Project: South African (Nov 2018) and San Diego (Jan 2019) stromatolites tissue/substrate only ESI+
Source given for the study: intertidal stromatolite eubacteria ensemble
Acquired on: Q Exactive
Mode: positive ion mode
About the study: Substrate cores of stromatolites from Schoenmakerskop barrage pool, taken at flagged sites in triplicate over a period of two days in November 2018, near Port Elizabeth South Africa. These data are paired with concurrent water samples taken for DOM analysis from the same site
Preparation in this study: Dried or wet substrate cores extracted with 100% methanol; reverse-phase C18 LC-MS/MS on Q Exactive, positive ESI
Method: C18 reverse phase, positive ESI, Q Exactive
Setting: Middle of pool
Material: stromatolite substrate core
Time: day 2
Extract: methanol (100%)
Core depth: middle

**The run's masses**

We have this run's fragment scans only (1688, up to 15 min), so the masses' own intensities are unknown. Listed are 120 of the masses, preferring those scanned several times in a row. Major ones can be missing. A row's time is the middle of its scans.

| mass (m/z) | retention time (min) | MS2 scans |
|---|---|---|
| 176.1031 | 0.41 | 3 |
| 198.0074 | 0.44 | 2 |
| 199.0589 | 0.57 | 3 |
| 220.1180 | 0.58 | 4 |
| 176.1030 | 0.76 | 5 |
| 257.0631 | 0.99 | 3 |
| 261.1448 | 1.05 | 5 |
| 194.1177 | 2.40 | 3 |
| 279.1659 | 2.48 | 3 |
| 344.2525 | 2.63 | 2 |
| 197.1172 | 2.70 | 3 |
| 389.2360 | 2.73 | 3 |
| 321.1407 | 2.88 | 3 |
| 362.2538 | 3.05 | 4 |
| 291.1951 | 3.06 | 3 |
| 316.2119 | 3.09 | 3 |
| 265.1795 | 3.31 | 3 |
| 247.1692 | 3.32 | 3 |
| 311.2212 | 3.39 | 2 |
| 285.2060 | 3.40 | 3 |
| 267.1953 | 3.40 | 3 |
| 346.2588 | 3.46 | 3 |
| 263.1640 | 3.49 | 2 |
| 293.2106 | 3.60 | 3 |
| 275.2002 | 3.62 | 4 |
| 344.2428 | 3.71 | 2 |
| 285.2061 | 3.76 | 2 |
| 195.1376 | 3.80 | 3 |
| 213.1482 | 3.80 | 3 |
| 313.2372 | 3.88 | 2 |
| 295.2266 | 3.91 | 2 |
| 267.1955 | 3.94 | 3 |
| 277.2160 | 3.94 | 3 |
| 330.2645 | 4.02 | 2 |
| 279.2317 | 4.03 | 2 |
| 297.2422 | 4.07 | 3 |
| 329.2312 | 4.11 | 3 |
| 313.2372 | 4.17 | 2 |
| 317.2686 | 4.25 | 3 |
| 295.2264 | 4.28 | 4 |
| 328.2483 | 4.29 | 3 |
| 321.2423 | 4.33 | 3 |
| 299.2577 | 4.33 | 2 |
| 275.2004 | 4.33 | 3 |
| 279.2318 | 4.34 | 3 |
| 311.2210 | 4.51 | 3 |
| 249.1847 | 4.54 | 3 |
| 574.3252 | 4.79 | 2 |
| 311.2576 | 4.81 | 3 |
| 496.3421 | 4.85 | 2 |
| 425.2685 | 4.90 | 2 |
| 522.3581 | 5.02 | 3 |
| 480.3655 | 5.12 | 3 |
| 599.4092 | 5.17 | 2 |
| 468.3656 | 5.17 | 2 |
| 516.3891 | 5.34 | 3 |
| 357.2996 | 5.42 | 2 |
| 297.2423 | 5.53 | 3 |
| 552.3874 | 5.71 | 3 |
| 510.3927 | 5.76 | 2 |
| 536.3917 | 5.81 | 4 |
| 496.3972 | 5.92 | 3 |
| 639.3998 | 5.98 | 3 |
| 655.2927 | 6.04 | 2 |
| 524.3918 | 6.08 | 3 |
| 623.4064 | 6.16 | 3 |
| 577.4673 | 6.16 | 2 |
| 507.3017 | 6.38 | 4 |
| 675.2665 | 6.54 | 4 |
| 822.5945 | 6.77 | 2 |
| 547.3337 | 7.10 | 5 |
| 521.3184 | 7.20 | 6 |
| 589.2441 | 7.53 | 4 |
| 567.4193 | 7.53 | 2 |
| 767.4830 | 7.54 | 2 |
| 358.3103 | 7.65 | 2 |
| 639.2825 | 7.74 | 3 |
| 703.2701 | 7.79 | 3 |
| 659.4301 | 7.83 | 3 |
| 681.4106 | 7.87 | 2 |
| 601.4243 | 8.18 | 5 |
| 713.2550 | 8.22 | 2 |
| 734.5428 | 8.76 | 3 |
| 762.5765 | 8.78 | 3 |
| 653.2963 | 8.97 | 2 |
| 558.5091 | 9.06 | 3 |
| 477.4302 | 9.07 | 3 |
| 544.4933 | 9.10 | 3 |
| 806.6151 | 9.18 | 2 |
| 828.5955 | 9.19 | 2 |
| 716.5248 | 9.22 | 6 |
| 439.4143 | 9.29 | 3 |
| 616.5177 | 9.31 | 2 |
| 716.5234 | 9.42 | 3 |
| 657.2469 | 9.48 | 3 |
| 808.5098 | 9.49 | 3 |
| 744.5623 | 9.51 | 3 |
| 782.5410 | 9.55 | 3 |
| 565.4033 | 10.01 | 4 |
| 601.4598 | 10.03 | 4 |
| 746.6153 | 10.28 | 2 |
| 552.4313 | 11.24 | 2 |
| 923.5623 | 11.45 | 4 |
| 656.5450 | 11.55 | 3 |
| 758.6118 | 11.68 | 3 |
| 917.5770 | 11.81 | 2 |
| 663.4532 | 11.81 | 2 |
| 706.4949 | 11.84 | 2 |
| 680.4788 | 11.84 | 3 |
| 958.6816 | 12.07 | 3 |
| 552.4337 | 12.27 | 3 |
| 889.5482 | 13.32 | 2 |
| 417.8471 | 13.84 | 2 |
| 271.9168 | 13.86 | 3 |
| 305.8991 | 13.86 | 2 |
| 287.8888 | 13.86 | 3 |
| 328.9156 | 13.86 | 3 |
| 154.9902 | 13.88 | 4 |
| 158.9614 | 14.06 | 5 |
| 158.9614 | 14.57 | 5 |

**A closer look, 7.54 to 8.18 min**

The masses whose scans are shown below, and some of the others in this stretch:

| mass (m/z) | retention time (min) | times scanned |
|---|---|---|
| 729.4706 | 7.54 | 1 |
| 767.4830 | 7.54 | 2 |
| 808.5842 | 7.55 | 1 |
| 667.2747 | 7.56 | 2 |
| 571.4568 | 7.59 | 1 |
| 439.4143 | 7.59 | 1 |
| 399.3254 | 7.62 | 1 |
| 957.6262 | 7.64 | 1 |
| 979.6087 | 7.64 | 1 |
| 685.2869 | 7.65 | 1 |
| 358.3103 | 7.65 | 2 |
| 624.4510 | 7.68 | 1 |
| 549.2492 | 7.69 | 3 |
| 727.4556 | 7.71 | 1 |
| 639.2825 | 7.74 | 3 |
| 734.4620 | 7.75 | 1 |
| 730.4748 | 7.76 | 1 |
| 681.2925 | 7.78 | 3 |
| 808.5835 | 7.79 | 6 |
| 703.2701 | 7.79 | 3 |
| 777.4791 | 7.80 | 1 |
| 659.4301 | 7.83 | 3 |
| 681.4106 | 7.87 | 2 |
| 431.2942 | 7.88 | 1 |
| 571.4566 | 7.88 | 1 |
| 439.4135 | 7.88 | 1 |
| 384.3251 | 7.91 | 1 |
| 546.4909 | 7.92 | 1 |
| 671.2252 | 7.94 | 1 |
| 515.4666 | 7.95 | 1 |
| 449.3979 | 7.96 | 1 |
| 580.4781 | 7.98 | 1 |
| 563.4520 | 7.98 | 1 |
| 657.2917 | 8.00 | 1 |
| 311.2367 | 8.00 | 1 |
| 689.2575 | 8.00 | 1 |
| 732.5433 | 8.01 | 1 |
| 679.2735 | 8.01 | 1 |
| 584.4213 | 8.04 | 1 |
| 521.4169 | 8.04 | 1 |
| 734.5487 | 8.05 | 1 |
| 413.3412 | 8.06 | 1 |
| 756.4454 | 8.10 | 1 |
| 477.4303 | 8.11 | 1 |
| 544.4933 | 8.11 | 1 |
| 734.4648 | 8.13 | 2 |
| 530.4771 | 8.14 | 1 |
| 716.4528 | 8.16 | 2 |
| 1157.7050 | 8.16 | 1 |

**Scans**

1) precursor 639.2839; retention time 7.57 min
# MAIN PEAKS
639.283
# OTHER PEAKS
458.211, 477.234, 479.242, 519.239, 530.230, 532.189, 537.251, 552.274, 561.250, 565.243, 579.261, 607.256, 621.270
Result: Ion formula probably C36H39N4O7+. This scan alone may not settle the call. (p = 0.65).
Chance of each structure for C36H38N4O7 [M+H]+:
  C=Cc1c2[nH]c(c1C)C=C1NC(=C3c4[nH]c(c(CO)c4C(=O)C3C(=O)OC)C=c3[nH]c(c(C=O)c3CC)=C2)C(CCC(=O)OC)C1C 27%
  C=Cc1c2[nH]c(c1CO)C=C1NC(=C3c4[nH]c(c(C)c4C(=O)C3C(=O)OC)C=c3[nH]c(c(C=O)c3CC)=C2)C(CCC(=O)OC)C1C 9%
  something else 64%
Annotated peaks:
  458.211: C32H28NO2+ loss of C4H11N3O5
  479.242: C29H35O6+ loss of C7H4N4O
  532.189: C34H28O6+•
  552.274: C35H38NO5+ loss of CHN3O2
  561.250: C34H33N4O4+ loss of C2H6O3
  565.243: C33H33N4O5+ loss of C3H6O2
  579.261: C34H35N4O5+ loss of C2H4O2
  607.256: C35H35N4O6+ loss of CH4O
  621.270: C36H37N4O6+ loss of H2O
  639.283: C36H39N4O7+ (precursor)

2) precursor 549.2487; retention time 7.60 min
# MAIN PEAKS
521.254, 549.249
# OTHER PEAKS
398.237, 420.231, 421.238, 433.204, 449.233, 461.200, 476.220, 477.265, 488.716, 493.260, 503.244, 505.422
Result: Candidate ion formulas, none certain: C33H33N4O4+ 0.22. Neutral losses: CO to 521.254, CH2O2 to 503.244.

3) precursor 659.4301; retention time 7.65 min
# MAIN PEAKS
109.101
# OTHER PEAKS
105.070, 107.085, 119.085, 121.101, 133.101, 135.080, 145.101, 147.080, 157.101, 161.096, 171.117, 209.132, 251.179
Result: Level 2: Fucoxanthin | C42H58O6 | [M+H]+ | CC(=O)OC1CC(C)(C)C(=C=CC(C)=CC=CC(C)=CC=CC=C(C)C=CC=C(C)C(=O)CC23OC2(C)CC(O)CC3(C)C)C(C)(O)C1. (Lipids and lipid-like molecules / Prenol lipids).
Annotated peaks:
  105.070: C8H9+
  107.085: C8H11+
  109.101: C8H13+
  119.085: C9H11+
  133.101: C10H13+
  135.080: C9H11O+
  145.101: C11H13+
  147.080: C10H11O+
  157.101: C12H13+
  161.096: C11H13O+
  171.117: C13H15+
  209.132: C16H17+
  251.179: C19H23+

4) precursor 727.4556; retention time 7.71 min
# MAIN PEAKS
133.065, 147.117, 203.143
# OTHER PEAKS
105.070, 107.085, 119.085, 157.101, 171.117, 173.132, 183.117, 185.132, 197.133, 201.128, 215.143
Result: C46H63O7+; most likely C46H62O7 as [M+H]+. No structure assigned. (p = 0.96). Likely class: Prenol lipids.
Annotated peaks:
  105.070: C8H9+
  107.085: C8H11+
  119.085: C9H11+
  133.065: C9H9O+
  147.117: C11H15+
  157.101: C12H13+
  171.117: C13H15+
  173.132: C13H17+
  183.117: C14H15+
  185.132: C14H17+
  197.133: C15H17+
  201.128: C14H17O+
  203.143: C14H19O+
  215.143: C15H19O+

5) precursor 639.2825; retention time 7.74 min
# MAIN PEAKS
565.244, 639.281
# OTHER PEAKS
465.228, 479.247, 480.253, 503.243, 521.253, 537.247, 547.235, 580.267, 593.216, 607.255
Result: Ion formula probably C36H39N4O7+. (p = 0.61).
Annotated peaks:
  479.247: C35H31N2+
  480.253: C32H34NO3+ loss of C4H5N3O4
  547.235: C33H31N4O4+ loss of C3H8O3
  565.244: C33H33N4O5+ loss of C3H6O2
  607.255: C35H35N4O6+ loss of CH4O
  639.281: C36H39N4O7+ (precursor)

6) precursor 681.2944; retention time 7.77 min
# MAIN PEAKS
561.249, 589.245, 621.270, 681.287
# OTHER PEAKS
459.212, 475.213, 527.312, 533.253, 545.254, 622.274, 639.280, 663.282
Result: Level 4: C35H41FN4O9 | [M+H]+.
Annotated peaks:
  621.270: C33H38FN4O7+ loss of C2H4O2
  639.280: C33H40FN4O8+ loss of C2H2O
  663.282: C35H40FN4O8+ loss of H2O
  681.287: C35H42FN4O9+ (precursor)

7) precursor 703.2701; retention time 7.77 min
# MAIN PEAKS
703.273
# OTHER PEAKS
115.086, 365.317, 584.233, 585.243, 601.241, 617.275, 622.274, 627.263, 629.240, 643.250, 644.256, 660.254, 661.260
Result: Candidate ion formulas, none certain: C40H46BrF2N2O2+ 0.83. If right, neutral C40H45BrF2N2O2, [M+H]+. If C40H46BrF2N2O2+: peaks explained: 661.260 C38H44BrF2N2O+, 643.250 C38H42BrF2N2+, 629.240 C38H43BrFO2+, 617.275 C36H46BrN2O2+, 601.241 C35H42BrN2O2+, 115.086 C5H11N2O+. Neutral losses: C2H2O to 661.260, C2H4O2 to 643.250.

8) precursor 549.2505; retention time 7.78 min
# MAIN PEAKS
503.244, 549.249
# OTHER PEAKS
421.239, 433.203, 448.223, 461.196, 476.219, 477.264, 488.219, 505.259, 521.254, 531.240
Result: Ion formula probably C33H33N4O4+. (p = 0.58).
Chance of each structure for C33H32N4O4 [M+H]+:
  C=Cc1c(C)c2cc3nc4c5c6[nH]c(cc7nc(cc1[nH]2)C(C)=C7CC)c(C)c6C(=O)OC5(O)C(=O)CCC4C3C 9%
  C=CC1=C(C)c2cc3[nH]c(c4c5[nH]c(cc6nc(cc1n2)C(C)=C6CC)c(C)c5C(=O)OC4=O)C(CCC=O)C3C (in silico) 5%
  something else 86%
Annotated peaks:
  433.203: C28H25N4O+ loss of C5H8O3
  461.196: C29H25N4O2+ loss of C4H8O2
  476.219: C30H28N4O2+•
  477.264: C31H33N4O+ loss of C2O3
  503.244: C32H31N4O2+ loss of CH2O2
  505.259: C32H33N4O2+ loss of CO2
  521.254: C32H33N4O3+ loss of CO
  531.240: C33H31N4O3+ loss of H2O
  549.249: C33H33N4O4+ (precursor)

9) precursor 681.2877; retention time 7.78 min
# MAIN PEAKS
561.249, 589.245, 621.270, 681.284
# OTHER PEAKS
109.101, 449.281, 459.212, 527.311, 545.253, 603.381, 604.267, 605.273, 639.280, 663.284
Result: Ion formula probably C35H46NaO12+. (p = 0.56).
Annotated peaks:
  109.101: C8H13+
  449.281: C31H38NaO+
  459.212: C27H32NaO5+
  561.249: C33H37O8+
  589.245: C34H37O9+
  621.270: C35H41O10+
  639.280: C35H43O11+
  681.284: C35H46NaO12+ (precursor)

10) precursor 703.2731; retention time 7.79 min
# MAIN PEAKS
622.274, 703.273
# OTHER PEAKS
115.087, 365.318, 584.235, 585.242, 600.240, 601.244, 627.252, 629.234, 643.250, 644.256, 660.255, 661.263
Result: Neutral losses: C2H2O to 661.263, C2H4O2 to 643.250. Small ions: 115.087 C5H11N2O+.

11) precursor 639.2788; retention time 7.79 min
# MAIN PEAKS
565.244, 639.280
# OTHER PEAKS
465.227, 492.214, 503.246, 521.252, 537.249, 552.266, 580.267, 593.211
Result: Ion formula probably C36H39N4O7+. (p = 0.61).
Annotated peaks:
  492.214: C27H30N3O6+ loss of C9H9NO
  537.249: C32H33N4O4+ loss of C4H6O3
  565.244: C33H33N4O5+ loss of C3H6O2
  639.280: C36H39N4O7+ (precursor)

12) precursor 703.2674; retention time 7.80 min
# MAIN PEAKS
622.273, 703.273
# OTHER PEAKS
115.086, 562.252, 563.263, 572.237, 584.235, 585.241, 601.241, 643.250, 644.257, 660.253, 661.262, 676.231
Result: Candidate ion formulas, none certain: C33H38F3N6O8+ 0.89. If right, neutral C33H37F3N6O8, [M+H]+. If C33H38F3N6O8+: assigned ions: 643.250 C31H34F3N6O6+, 584.235 C31H33F3N3O5+, 115.086 C5H11N2O+.

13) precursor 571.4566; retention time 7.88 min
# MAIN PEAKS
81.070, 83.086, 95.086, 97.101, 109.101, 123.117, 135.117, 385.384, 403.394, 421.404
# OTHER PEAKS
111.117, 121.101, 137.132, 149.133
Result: Ion formula probably C33H63O7+. (p = 0.76).
Annotated peaks:
  81.070: C6H9+
  83.086: C6H11+
  95.086: C7H11+
  97.101: C7H13+
  109.101: C8H13+
  111.117: C8H15+
  123.117: C9H15+
  135.117: C10H15+
  137.132: C10H17+
  149.133: C11H17+
  403.394: C28H51O+ loss of C5H12O6
  421.404: C28H53O2+ loss of C5H10O5

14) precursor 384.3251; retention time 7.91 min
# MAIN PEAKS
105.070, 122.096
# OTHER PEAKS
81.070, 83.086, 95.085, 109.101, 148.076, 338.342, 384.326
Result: C26H42NO+; most likely C26H41NO as [M+H]+. No structure assigned. (p = 0.75). Likely class: Fatty Acyls.
Annotated peaks:
  81.070: C6H9+
  83.086: C6H11+
  95.085: C7H11+
  105.070: C8H9+
  109.101: C8H13+
  122.096: C8H12N+
  148.076: C9H10NO+
  384.326: C26H42NO+ (precursor)

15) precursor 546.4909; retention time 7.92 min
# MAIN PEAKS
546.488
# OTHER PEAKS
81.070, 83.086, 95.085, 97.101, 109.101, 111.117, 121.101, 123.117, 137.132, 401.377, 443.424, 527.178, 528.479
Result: Candidate ion formulas, none certain: C32H68NO3S+ 0.29. Small ions: 137.132 C10H17+, 123.117 C9H15+, 111.117 C8H15+, 109.101 C8H13+, 97.101 C7H13+, 95.085 C7H11+, 83.086 C6H11+, 81.070 C6H9+.

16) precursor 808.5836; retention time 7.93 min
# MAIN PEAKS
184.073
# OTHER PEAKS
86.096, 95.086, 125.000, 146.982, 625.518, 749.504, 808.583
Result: Ion formula probably C44H84NNaO8P+. (p = 0.52).
Annotated peaks:
  86.096: C5H12N+
  95.086: C7H11+
  146.982: C2H5NaO4P+
  808.583: C44H84NNaO8P+ (precursor)

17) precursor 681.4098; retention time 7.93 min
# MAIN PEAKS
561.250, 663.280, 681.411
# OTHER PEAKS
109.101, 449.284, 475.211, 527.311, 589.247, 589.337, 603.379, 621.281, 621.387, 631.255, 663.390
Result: This mass peaks at the same time as that of scan 3, and together they fit one molecule, C42H58O6, as [M+H]+ there and [M+Na]+ here. So this ion is probably C42H58NaO6+.

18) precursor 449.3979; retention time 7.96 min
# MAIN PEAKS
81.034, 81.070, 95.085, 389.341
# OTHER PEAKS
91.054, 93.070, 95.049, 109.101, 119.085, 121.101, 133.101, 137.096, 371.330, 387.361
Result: Ion formula probably C29H53O3+. (p = 0.89).
Annotated peaks:
  81.034: C5H5O+
  81.070: C6H9+
  91.054: C7H7+
  93.070: C7H9+
  95.049: C6H7O+
  95.085: C7H11+
  109.101: C8H13+
  119.085: C9H11+
  133.101: C10H13+
  137.096: C9H13O+
  371.330: C26H43O+
  387.361: C27H47O+ loss of C2H6O2
  389.341: C26H45O2+ loss of C3H8O

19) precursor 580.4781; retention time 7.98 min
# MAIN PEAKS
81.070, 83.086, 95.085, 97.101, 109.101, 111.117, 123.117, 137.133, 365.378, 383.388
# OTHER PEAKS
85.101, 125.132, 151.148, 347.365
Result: C31H66NO8+; most likely C31H62O8 as [M+NH4]+. No structure assigned. (p = 0.95).
Chance of each structure for C31H62O8 [M+NH4]+:
  CC(O)CCCCCCCCCCCCCCCCCCCCC(O)CCOC1OC(CO)C(O)C(O)C1O (in silico) 12%
  something else 88%
Annotated peaks:
  81.070: C6H9+
  83.086: C6H11+
  85.101: C6H13+
  95.085: C7H11+
  97.101: C7H13+
  109.101: C8H13+
  111.117: C8H15+
  123.117: C9H15+
  125.132: C9H17+
  137.133: C10H17+
  151.148: C11H19+
  383.388: C25H51O2+ loss of C6H15NO6

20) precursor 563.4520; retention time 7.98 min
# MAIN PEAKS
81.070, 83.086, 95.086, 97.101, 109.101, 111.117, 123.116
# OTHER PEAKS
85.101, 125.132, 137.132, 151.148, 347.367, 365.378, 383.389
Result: Elutes with scan 19, and together they fit one molecule, C31H62O8, as [M+NH4]+ there and [M+H]+ here. So this ion is probably C31H63O8+.
Chance of each structure for C31H62O8 [M+H]+:
  CC(O)CCCCCCCCCCCCCCCCCCCCC(O)CCOC1OC(CO)C(O)C(O)C1O (in silico) 12%
  something else 88%
Annotated peaks:
  81.070: C6H9+
  83.086: C6H11+
  85.101: C6H13+
  95.086: C7H11+
  97.101: C7H13+
  109.101: C8H13+
  111.117: C8H15+
  123.116: C9H15+
  125.132: C9H17+
  137.132: C10H17+
  151.148: C11H19+
  365.378: C25H49O+ loss of C6H14O7
  383.389: C25H51O2+ loss of C6H12O6

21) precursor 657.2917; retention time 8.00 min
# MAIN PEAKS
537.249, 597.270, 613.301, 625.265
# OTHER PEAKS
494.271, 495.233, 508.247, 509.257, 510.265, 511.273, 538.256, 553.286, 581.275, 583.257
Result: C36H41N4O8+; most likely C36H40N4O8 as [M+H]+. No structure assigned. (p = 0.93). Likely class: Tetrapyrroles and derivatives.
Annotated peaks:
  509.257: C33H35NO4+•
  510.265: C33H36NO4+ loss of C3H5N3O4
  511.273: C33H37NO4+•
  538.256: C29H36N3O7+ loss of C7H5NO
  581.275: C34H37N4O5+ loss of C2H4O3
  583.257: C33H35N4O6+ loss of C3H6O2
  597.270: C34H37N4O6+ loss of C2H4O2
  613.301: C35H41N4O6+ loss of CO2
  625.265: C35H37N4O7+ loss of CH4O

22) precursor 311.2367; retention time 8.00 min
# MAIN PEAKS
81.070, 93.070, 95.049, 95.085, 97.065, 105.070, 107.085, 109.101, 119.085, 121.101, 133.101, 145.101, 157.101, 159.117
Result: The ion is C22H31O+. (p = 0.99).
Annotated peaks:
  81.070: C6H9+
  93.070: C7H9+
  95.049: C6H7O+
  95.085: C7H11+
  97.065: C6H9O+
  105.070: C8H9+
  107.085: C8H11+
  109.101: C8H13+
  119.085: C9H11+ loss of C13H20O
  133.101: C10H13+ loss of C12H18O
  145.101: C11H13+ loss of C11H18O
  157.101: C12H13+ loss of C10H18O
  159.117: C12H15+ loss of C10H16O

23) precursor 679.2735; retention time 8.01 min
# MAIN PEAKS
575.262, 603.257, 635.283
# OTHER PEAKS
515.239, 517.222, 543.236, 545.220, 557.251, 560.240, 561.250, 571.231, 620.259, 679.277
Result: Appears at about the same time as scan 21, and the two masses fit one molecule, C36H40N4O8, as [M+H]+ there and [M+Na]+ here. That would make the ion C36H40N4NaO8+.
Chance of each structure for C36H40N4O8 [M+Na]+:
  Cc1c2[nH]c(c1CCC(=O)O)C=c1[nH]c(c(CCC(=O)O)c1C)=Cc1[nH]c(c(CCC(=O)O)c1C)C=c1[nH]c(c(CCC(=O)O)c1C)=C2 8%
  CCc1c(C)c2cc3[nH]c(cc4nc(c(CC(=O)OC)c5nc(cc1[nH]2)C(C)=C5C(=O)OC)C(CCC(=O)OC)C4C)c(C)c3C(=O)O 4%
  something else 88%
Annotated peaks:
  603.257: C34H36N4NaO5+ loss of C2H4O3
  635.283: C35H40N4NaO6+ loss of CO2
  679.277: C36H40N4NaO8+ (precursor)

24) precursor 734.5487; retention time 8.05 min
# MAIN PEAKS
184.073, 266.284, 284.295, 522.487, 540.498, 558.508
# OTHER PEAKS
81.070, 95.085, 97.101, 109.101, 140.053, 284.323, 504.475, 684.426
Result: Candidate ion formulas, none certain: C43H77NO6P+ 0.59. If C43H77NO6P+: fragments: 522.487 C33H64NO3+, 504.475 C33H62NO2+, 284.295 C18H38NO+, 266.284 C18H36N+, 184.073 C5H15NO4P+, 109.101 C8H13+, 97.101 C7H13+, 95.085 C7H11+, 81.070 C6H9+.

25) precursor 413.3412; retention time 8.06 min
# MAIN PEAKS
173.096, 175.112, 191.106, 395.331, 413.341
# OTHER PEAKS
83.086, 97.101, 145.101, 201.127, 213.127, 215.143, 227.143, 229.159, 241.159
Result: C28H45O2+; most likely C28H44O2 as [M+H]+. No structure assigned. (p = 0.96). Likely class: Steroids and steroid derivatives.
Chance of each structure for C28H44O2 [M+H]+:
  CC(C)C(C)CCC(C)C1CCC2C3=C(CCC21C)C1(C)CCC(O)CC1=CC3=O (in silico) 20%
  something else 80%
Annotated peaks:
  83.086: C6H11+
  97.101: C7H13+
  145.101: C11H13+
  173.096: C12H13O+
  175.112: C12H15O+
  191.106: C12H15O2+
  201.127: C14H17O+
  213.127: C15H17O+
  215.143: C15H19O+ loss of C13H26O
  227.143: C16H19O+ loss of C12H26O
  229.159: C16H21O+ loss of C12H24O
  241.159: C17H21O+ loss of C11H24O
  395.331: C28H43O+ loss of H2O
  413.341: C28H45O2+ (precursor)

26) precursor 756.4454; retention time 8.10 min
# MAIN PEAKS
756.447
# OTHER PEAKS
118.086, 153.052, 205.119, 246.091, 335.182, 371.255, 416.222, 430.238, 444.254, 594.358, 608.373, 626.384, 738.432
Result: Best formula C39H58FN7O7 as [M+H]+; not identified further.
Annotated peaks:
  118.086: C5H12NO2+
  205.119: C9H13N6+
  246.091: C17H12NO+
  738.432: C39H57FN7O6+ loss of H2O
  756.447: C39H59FN7O7+ (precursor)

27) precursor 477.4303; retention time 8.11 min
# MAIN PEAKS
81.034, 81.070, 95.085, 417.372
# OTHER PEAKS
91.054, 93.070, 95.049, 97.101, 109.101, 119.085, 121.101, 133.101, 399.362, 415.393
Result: C31H57O3+; most likely C31H56O3 as [M+H]+. No structure assigned. (p = 0.77).
Annotated peaks:
  81.034: C5H5O+
  81.070: C6H9+
  91.054: C7H7+
  93.070: C7H9+
  95.049: C6H7O+
  95.085: C7H11+
  97.101: C7H13+
  109.101: C8H13+
  119.085: C9H11+
  133.101: C10H13+
  399.362: C28H47O+
  415.393: C29H51O+ loss of C2H6O2
  417.372: C28H49O2+ loss of C3H8O

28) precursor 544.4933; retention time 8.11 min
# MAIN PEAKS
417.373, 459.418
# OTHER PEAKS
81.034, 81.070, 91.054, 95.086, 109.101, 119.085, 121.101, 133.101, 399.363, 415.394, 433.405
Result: C32H66NO5+; most likely C32H62O5 as [M+NH4]+. No structure assigned. Some main peaks are unassigned, so the spectrum may be mixed.

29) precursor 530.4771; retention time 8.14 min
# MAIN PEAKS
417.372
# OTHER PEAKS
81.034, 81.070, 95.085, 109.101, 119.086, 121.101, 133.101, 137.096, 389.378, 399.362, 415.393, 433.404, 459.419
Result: C31H64NO5+; most likely C31H60O5 as [M+NH4]+. No structure assigned. (p = 0.96).
Annotated peaks:
  81.034: C5H5O+
  81.070: C6H9+
  95.085: C7H11+
  109.101: C8H13+
  119.086: C9H11+
  133.101: C10H13+
  137.096: C9H13O+
  399.362: C28H47O+
  415.393: C29H51O+
  417.372: C28H49O2+
  433.404: C29H53O2+
  459.419: C31H55O2+

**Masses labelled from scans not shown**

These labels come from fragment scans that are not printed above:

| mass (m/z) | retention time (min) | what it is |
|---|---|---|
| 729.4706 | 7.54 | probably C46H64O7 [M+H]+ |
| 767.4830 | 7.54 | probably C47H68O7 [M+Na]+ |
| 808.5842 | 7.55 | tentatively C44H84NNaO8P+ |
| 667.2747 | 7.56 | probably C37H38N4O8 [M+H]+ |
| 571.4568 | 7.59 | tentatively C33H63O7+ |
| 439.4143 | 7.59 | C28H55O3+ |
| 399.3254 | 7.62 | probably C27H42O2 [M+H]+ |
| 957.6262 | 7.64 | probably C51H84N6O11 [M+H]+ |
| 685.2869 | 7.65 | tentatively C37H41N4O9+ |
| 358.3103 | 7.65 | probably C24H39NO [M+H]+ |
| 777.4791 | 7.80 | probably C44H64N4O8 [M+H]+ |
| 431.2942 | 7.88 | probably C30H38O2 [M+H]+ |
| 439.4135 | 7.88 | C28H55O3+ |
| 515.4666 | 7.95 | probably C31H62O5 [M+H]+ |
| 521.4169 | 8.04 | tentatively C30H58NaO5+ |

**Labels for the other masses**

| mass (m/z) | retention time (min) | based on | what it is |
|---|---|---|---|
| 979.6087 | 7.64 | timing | probably [M+Na]+ of the molecule that gives 957.6262 (C51H84N6O11) |
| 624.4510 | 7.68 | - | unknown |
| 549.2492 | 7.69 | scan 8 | tentatively C33H33N4O4+ |
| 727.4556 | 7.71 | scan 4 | probably C46H62O7 [M+H]+ |
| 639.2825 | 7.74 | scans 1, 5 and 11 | tentatively C36H39N4O7+ |
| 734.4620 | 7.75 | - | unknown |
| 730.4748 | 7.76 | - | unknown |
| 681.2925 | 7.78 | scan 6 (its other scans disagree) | probably C35H41FN4O9 [M+H]+ |
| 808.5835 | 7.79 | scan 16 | tentatively C44H84NNaO8P+ |
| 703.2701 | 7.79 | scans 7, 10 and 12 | unknown |
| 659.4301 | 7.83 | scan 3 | putatively Fucoxanthin, C42H58O6 [M+H]+ |
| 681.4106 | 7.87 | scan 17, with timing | probably [M+Na]+ of the molecule that gives 659.4301 (putatively Fucoxanthin) |
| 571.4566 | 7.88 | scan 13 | tentatively C33H63O7+ |
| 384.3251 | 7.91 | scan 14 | probably C26H41NO [M+H]+ |
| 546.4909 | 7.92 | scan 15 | unknown |
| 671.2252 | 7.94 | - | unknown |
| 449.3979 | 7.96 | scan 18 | tentatively C29H53O3+ |
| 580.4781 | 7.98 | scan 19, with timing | probably [M+NH4]+ of the molecule that gives 563.4520 (C31H62O8) |
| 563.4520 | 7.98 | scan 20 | probably C31H62O8 [M+H]+ |
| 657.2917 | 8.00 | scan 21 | probably C36H40N4O8 [M+H]+ |
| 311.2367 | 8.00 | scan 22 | C22H31O+ |
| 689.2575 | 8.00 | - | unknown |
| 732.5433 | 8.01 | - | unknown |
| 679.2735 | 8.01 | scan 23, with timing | probably [M+Na]+ of the molecule that gives 657.2917 (C36H40N4O8) |
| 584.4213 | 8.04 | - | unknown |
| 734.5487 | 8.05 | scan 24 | unknown |
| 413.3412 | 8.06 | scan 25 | probably C28H44O2 [M+H]+ |
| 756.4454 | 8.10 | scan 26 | probably C39H58FN7O7 [M+H]+ |
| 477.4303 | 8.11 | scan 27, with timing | probably [M+H-2H2O]+ of the molecule that gives 530.4771 (C31H60O5) |
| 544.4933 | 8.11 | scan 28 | probably C32H62O5 [M+NH4]+ (the spectrum may be mixed) |
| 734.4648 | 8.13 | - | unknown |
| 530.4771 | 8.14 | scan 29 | probably C31H60O5 [M+NH4]+ |
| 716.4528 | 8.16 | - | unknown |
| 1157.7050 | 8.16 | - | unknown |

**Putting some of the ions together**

- At 7.64 min, 2 masses probably come from one molecule, C51H84N6O11: 957.6262 [M+H]+ and 979.6087 [M+Na]+.
- At 7.83 min, 2 masses probably come from one molecule, putatively Fucoxanthin (C42H58O6): 659.4301 [M+H]+ and 681.4106 [M+Na]+.
- At 7.98 min, 2 masses probably come from one molecule, C31H62O8: 563.4520 [M+H]+ and 580.4781 [M+NH4]+.
- At 8.00 min, 2 masses probably come from one molecule, C36H40N4O8: 657.2917 [M+H]+ and 679.2735 [M+Na]+.
- At 8.14 min, 2 masses probably come from one molecule, C31H60O5: 530.4771 [M+NH4]+ and 477.4303 [M+H-2H2O]+.